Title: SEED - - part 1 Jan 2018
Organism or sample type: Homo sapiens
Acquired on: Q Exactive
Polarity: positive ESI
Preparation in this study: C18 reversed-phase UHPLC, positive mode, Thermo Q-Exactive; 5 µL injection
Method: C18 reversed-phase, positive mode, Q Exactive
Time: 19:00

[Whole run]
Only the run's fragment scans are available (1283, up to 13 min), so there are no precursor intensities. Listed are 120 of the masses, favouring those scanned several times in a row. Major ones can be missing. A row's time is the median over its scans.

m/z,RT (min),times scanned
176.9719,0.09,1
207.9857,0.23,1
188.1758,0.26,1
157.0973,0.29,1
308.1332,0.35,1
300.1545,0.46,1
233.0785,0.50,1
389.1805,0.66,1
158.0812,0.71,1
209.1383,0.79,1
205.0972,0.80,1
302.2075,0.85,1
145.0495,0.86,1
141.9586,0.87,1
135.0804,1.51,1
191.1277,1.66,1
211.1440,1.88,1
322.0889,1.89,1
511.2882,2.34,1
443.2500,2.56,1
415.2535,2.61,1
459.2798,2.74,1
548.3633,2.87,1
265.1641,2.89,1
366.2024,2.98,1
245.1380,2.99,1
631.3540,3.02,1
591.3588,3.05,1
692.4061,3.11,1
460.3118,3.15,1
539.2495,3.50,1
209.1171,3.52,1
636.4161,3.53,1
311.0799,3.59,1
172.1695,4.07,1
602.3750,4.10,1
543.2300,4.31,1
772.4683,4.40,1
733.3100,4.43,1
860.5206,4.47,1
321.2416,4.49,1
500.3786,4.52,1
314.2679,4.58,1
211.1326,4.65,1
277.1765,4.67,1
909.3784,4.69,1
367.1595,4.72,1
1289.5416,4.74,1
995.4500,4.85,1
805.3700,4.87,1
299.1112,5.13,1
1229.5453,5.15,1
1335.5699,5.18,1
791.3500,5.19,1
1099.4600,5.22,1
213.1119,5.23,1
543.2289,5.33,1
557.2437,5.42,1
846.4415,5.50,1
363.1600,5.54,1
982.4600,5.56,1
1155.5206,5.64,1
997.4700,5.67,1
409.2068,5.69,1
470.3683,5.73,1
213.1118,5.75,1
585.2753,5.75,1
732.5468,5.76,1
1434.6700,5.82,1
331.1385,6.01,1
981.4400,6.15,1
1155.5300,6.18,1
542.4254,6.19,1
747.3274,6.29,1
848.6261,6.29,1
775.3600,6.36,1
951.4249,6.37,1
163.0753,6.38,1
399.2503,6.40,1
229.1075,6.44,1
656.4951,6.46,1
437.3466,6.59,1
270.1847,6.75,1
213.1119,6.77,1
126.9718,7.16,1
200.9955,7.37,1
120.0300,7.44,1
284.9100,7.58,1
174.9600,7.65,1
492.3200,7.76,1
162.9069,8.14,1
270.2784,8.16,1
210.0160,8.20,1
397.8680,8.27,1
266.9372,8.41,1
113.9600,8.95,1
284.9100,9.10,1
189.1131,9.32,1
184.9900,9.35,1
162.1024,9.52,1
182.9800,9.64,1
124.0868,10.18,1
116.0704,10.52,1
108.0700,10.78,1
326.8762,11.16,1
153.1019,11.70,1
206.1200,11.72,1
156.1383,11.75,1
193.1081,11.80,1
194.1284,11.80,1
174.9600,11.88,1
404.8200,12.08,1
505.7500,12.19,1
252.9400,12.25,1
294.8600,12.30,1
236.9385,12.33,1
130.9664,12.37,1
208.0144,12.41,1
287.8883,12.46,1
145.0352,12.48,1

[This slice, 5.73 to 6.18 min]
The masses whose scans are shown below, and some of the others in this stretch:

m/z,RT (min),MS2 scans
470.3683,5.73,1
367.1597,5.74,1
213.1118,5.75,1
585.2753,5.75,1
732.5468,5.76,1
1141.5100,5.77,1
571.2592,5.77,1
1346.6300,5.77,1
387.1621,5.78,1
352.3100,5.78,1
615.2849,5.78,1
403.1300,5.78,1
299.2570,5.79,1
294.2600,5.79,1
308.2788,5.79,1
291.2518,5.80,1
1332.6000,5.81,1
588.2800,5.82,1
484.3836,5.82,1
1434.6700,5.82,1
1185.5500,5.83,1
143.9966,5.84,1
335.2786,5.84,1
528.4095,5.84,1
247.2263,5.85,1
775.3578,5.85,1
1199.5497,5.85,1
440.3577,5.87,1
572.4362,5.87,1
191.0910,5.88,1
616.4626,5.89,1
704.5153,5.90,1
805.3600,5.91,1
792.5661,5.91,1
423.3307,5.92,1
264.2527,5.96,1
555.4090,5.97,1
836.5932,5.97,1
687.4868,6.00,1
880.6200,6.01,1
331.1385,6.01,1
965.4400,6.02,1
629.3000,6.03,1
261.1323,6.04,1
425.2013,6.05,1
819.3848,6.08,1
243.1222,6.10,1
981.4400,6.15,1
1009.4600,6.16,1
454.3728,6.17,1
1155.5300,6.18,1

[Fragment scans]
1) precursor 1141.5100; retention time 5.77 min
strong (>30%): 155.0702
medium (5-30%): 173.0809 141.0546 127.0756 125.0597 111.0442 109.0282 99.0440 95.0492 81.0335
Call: Tentative composition C48H85O30+. This ion alone may not settle the call.
Annotated peaks:
173.0809 C8H13O4+
155.0702 C8H11O3+
141.0546 C7H9O3+
127.0756 C7H11O2+
125.0597 C7H9O2+
111.0442 C6H7O2+
109.0282 C6H5O2+
99.0440 C5H7O2+
95.0492 C6H7O+
81.0335 C5H5O+

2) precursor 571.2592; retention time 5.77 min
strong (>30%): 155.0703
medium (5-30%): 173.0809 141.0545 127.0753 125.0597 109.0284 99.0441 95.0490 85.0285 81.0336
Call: Tentative composition C24H43O15+.
Annotated peaks:
173.0809 C8H13O4+
155.0703 C8H11O3+
141.0545 C7H9O3+
127.0753 C7H11O2+
125.0597 C7H9O2+
109.0284 C6H5O2+
99.0441 C5H7O2+
95.0490 C6H7O+
85.0285 C4H5O2+
81.0336 C5H5O+

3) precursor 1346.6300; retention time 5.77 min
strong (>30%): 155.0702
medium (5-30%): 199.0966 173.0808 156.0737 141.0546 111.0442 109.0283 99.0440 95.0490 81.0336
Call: Low-mass fragments fit 155.0702 C8H11O3+, 141.0546 C7H9O3+, 111.0442 C6H7O2+, 109.0283 C6H5O2+, 99.0440 C5H7O2+, 95.0490 C6H7O+, 81.0336 C5H5O+.

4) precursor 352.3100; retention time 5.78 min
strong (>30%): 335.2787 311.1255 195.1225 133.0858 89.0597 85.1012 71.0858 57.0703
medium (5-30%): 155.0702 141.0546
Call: Low-mass fragments fit 141.0546 C7H9O3+, 133.0858 C6H13O3+, 89.0597 C4H9O2+, 85.1012 C6H13+, 71.0858 C5H11+, 57.0703 C4H9+. Often a marker: 133.0858 (polyethylene glycol unit), 89.0597 (polyethylene glycol unit); isomers are possible.

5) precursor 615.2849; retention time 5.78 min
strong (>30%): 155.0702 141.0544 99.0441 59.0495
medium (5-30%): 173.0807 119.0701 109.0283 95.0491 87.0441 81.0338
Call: Low-mass fragments fit 155.0702 C8H11O3+, 119.0701 C5H11O3+, 109.0283 C6H5O2+, 99.0441 C5H7O2+, 95.0491 C6H7O+, 87.0441 C4H7O2+, 81.0338 C5H5O+, 59.0495 C3H7O+.

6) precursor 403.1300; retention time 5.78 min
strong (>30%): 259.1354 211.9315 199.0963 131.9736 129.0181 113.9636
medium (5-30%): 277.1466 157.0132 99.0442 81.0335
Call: Low-mass fragments fit 99.0442 C5H7O2+, 81.0335 C5H5O+.

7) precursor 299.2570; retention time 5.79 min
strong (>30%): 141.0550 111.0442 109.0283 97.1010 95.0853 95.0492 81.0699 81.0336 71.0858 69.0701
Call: Tentative composition C18H35O3+.
Annotated peaks:
111.0442 C6H7O2+
97.1010 C7H13+
95.0853 C7H11+
95.0492 C6H7O+
81.0699 C6H9+
81.0336 C5H5O+
71.0858 C5H11+
69.0701 C5H9+

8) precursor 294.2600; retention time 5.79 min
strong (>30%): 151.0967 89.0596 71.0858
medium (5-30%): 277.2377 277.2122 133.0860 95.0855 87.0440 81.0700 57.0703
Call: Low-mass fragments fit 89.0596 C4H9O2+, 87.0440 C4H7O2+, 81.0700 C6H9+, 71.0858 C5H11+, 57.0703 C4H9+. Often a marker: 89.0596 (polyethylene glycol unit); isomers are possible.

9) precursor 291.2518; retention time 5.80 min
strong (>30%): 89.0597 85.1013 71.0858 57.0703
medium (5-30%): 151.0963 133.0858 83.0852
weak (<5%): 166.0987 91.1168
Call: [M+H]+ of C16H34O4; probably 2-[2-(2-decoxyethoxy)ethoxy]ethanol, CCCCCCCCCCOCCOCCOCCO or a near isomer. Class: Organooxygen compounds.
Annotated peaks:
151.0963 C6H15O4+
85.1013 C6H13+
83.0852 C6H11+
71.0858 C5H11+
57.0703 C4H9+

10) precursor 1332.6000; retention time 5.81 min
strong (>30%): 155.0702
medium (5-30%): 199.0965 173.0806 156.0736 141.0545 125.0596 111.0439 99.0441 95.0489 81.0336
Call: Low-mass fragments fit 155.0702 C8H11O3+, 141.0545 C7H9O3+, 125.0596 C7H9O2+, 111.0439 C6H7O2+, 99.0441 C5H7O2+, 95.0489 C6H7O+, 81.0336 C5H5O+.

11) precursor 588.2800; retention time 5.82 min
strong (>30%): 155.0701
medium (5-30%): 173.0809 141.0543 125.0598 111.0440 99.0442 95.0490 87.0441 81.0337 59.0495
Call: Tentative formulas, best first: C31H42NO10+ 0.70. The first would be C31H38O10 as [M+NH4]+. Under C31H42NO10+: assigned product ions: 173.0809 C8H13O4+, 155.0701 C8H11O3+, 141.0543 C7H9O3+, 125.0598 C7H9O2+, 111.0440 C6H7O2+, 99.0442 C5H7O2+, 95.0490 C6H7O+, 87.0441 C4H7O2+, 81.0337 C5H5O+, 59.0495 C3H7O+.

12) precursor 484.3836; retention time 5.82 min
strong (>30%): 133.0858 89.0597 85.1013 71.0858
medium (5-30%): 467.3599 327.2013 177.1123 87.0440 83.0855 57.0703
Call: Tentatively CCCCCCCCCCOCCOCCOCCOCCOCCOCCOCCO or a related isomer (C24H50O8, [M+NH4]+).
Annotated peaks:
467.3599 C24H51O8+ loss of NH3
327.2013 C14H31O8+
177.1123 C8H17O4+
133.0858 C6H13O3+
89.0597 C4H9O2+
87.0440 C4H7O2+
85.1013 C6H13+
83.0855 C6H11+
71.0858 C5H11+
57.0703 C4H9+

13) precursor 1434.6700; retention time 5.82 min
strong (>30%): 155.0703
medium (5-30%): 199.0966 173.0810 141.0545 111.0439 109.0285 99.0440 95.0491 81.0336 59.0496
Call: Low-mass fragments fit 155.0703 C8H11O3+, 141.0545 C7H9O3+, 111.0439 C6H7O2+, 109.0285 C6H5O2+, 99.0440 C5H7O2+, 95.0491 C6H7O+, 81.0336 C5H5O+, 59.0496 C3H7O+.

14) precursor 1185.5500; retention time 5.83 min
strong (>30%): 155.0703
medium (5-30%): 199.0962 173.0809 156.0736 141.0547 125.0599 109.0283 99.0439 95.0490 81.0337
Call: Low-mass fragments fit 155.0703 C8H11O3+, 141.0547 C7H9O3+, 125.0599 C7H9O2+, 109.0283 C6H5O2+, 99.0439 C5H7O2+, 95.0490 C6H7O+, 81.0337 C5H5O+.

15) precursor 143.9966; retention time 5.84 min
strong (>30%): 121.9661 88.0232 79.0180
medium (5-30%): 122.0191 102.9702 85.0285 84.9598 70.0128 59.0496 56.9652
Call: Low-mass fragments fit 79.0180 C5H3O+.

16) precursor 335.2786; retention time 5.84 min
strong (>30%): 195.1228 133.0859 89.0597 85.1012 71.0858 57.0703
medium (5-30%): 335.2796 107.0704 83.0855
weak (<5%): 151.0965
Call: Ion formula C18H39O5+; adduct and structure open.
Annotated peaks:
335.2796 C18H39O5+ precursor
195.1228 C8H19O5+
151.0965 C6H15O4+
107.0704 C4H11O3+
85.1012 C6H13+
83.0855 C6H11+
71.0858 C5H11+
57.0703 C4H9+

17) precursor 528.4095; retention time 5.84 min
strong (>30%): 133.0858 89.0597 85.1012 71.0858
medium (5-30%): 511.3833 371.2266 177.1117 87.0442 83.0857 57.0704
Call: [M+NH4]+ of C26H54O9; probably CCCCCCCCCCOCCOCCOCCOCCOCCOCCOCCOCCO or a near isomer.
Annotated peaks:
511.3833 C26H55O9+ loss of NH3
371.2266 C16H35O9+
177.1117 C8H17O4+
133.0858 C6H13O3+
89.0597 C4H9O2+
87.0442 C4H7O2+
85.1012 C6H13+
83.0857 C6H11+
71.0858 C5H11+
57.0704 C4H9+

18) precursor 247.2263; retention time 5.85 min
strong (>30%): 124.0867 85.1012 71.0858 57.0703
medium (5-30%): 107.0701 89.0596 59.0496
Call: Tentatively 2-(2-decoxyethoxy)ethanol, CCCCCCCCCCOCCOCCO or a related isomer (C14H30O3, [M+H]+).
Annotated peaks:
107.0701 C4H11O3+
85.1012 C6H13+
71.0858 C5H11+
59.0496 C3H7O+
57.0703 C4H9+

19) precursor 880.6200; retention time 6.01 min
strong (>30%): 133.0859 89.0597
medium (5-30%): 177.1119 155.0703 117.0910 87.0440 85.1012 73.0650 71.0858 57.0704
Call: Likely formula C42H86O17 ([M+NH4]+, ion C42H90NO17+).
Annotated peaks:
177.1119 C8H17O4+
155.0703 C8H11O3+
133.0859 C6H13O3+
117.0910 C6H13O2+
89.0597 C4H9O2+
87.0440 C4H7O2+
85.1012 C6H13+
73.0650 C4H9O+
71.0858 C5H11+
57.0704 C4H9+
Chance of each structure for C42H86O17 [M+NH4]+:
CCCCCCCCCCOCCOCCOCCOCCOCCOCCOCCOCCOCCOCCOCCOCCOCCOCCOCCOCCO, p=0.47
other, p=0.53

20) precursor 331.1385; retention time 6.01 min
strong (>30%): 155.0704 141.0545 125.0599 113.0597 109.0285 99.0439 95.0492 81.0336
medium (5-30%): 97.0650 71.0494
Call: Tentative composition C15H23O8+.
Annotated peaks:
155.0704 C8H11O3+
141.0545 C7H9O3+
125.0599 C7H9O2+
113.0597 C6H9O2+
109.0285 C6H5O2+
99.0439 C5H7O2+
97.0650 C6H9O+
95.0492 C6H7O+
81.0336 C5H5O+
71.0494 C4H7O+

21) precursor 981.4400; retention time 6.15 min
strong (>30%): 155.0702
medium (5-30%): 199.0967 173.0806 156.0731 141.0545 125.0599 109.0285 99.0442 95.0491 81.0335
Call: Low-mass fragments fit 155.0702 C8H11O3+, 141.0545 C7H9O3+, 125.0599 C7H9O2+, 109.0285 C6H5O2+, 99.0442 C5H7O2+, 95.0491 C6H7O+, 81.0335 C5H5O+.

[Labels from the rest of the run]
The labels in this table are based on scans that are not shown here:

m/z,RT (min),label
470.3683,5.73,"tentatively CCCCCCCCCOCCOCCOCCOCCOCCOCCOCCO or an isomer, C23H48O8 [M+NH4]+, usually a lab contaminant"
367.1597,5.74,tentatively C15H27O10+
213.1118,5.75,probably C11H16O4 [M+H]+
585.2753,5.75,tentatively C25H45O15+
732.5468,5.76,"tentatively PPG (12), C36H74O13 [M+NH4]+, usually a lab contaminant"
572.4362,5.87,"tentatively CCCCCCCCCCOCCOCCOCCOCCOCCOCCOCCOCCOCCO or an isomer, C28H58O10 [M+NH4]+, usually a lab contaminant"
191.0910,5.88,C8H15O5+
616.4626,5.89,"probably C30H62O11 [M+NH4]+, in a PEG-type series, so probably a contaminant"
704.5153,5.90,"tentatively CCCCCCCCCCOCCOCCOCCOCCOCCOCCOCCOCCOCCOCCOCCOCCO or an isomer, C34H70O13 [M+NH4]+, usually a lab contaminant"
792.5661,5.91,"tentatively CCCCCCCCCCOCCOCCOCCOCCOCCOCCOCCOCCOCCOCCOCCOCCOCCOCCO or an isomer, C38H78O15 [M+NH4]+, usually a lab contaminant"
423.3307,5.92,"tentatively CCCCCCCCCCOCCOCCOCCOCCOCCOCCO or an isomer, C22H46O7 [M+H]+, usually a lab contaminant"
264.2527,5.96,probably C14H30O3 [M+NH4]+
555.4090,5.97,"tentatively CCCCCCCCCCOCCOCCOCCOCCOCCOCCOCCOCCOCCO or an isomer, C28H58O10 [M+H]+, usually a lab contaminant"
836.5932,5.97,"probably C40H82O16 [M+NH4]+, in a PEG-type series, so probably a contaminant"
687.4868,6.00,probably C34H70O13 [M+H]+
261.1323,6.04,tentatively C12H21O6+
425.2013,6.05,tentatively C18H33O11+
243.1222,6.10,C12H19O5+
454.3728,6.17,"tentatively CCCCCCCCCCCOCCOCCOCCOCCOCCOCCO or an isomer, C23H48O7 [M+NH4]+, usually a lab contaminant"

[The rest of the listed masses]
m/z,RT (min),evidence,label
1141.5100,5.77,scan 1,tentatively C48H85O30+
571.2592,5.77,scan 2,tentatively C24H43O15+
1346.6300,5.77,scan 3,unknown
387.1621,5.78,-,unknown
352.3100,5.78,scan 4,unknown
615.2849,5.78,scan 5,unknown
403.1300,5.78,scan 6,unknown
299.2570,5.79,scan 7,tentatively C18H35O3+
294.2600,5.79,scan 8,unknown
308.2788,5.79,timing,"probably [M+NH4]+ of the molecule that gives 291.2518 (likely 2-[2-(2-decoxyethoxy)ethoxy]ethanol or an isomer), usually a lab contaminant"
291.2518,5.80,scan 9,"likely 2-[2-(2-decoxyethoxy)ethoxy]ethanol or an isomer, C16H34O4 [M+H]+, usually a lab contaminant"
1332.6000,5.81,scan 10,unknown
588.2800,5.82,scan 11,unknown
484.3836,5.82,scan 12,"tentatively CCCCCCCCCCOCCOCCOCCOCCOCCOCCOCCO or an isomer, C24H50O8 [M+NH4]+, usually a lab contaminant"
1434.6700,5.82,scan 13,unknown
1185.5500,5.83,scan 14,unknown
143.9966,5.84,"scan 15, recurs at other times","unknown (perhaps background, or a peak's tail)"
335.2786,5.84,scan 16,"C18H39O5+, in a PEG-type series, so probably a contaminant"
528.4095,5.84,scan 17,"likely CCCCCCCCCCOCCOCCOCCOCCOCCOCCOCCOCCO or an isomer, C26H54O9 [M+NH4]+, usually a lab contaminant"
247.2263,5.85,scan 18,"tentatively 2-(2-decoxyethoxy)ethanol or an isomer, C14H30O3 [M+H]+, usually a lab contaminant"
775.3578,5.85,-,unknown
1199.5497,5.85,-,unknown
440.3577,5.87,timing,"probably [M+NH4]+ of the molecule that gives 423.3307 (tentatively CCCCCCCCCCOCCOCCOCCOCCOCCOCCO or an isomer), usually a lab contaminant"
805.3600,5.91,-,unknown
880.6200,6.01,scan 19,"probably C42H86O17 [M+NH4]+, in a PEG-type series, so probably a contaminant"
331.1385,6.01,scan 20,tentatively C15H23O8+
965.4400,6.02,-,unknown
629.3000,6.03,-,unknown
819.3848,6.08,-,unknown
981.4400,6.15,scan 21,unknown
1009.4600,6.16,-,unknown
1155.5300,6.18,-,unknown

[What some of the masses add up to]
- At 5.80 min, 2 masses probably come from one molecule, likely 2-[2-(2-decoxyethoxy)ethoxy]ethanol or an isomer (C16H34O4), usually a lab contaminant: 291.2518 [M+H]+ and 308.2788 [M+NH4]+.
- At 5.92 min, 2 masses probably come from one molecule, tentatively CCCCCCCCCCOCCOCCOCCOCCOCCOCCO or an isomer (C22H46O7), usually a lab contaminant: 423.3307 [M+H]+ and 440.3577 [M+NH4]+.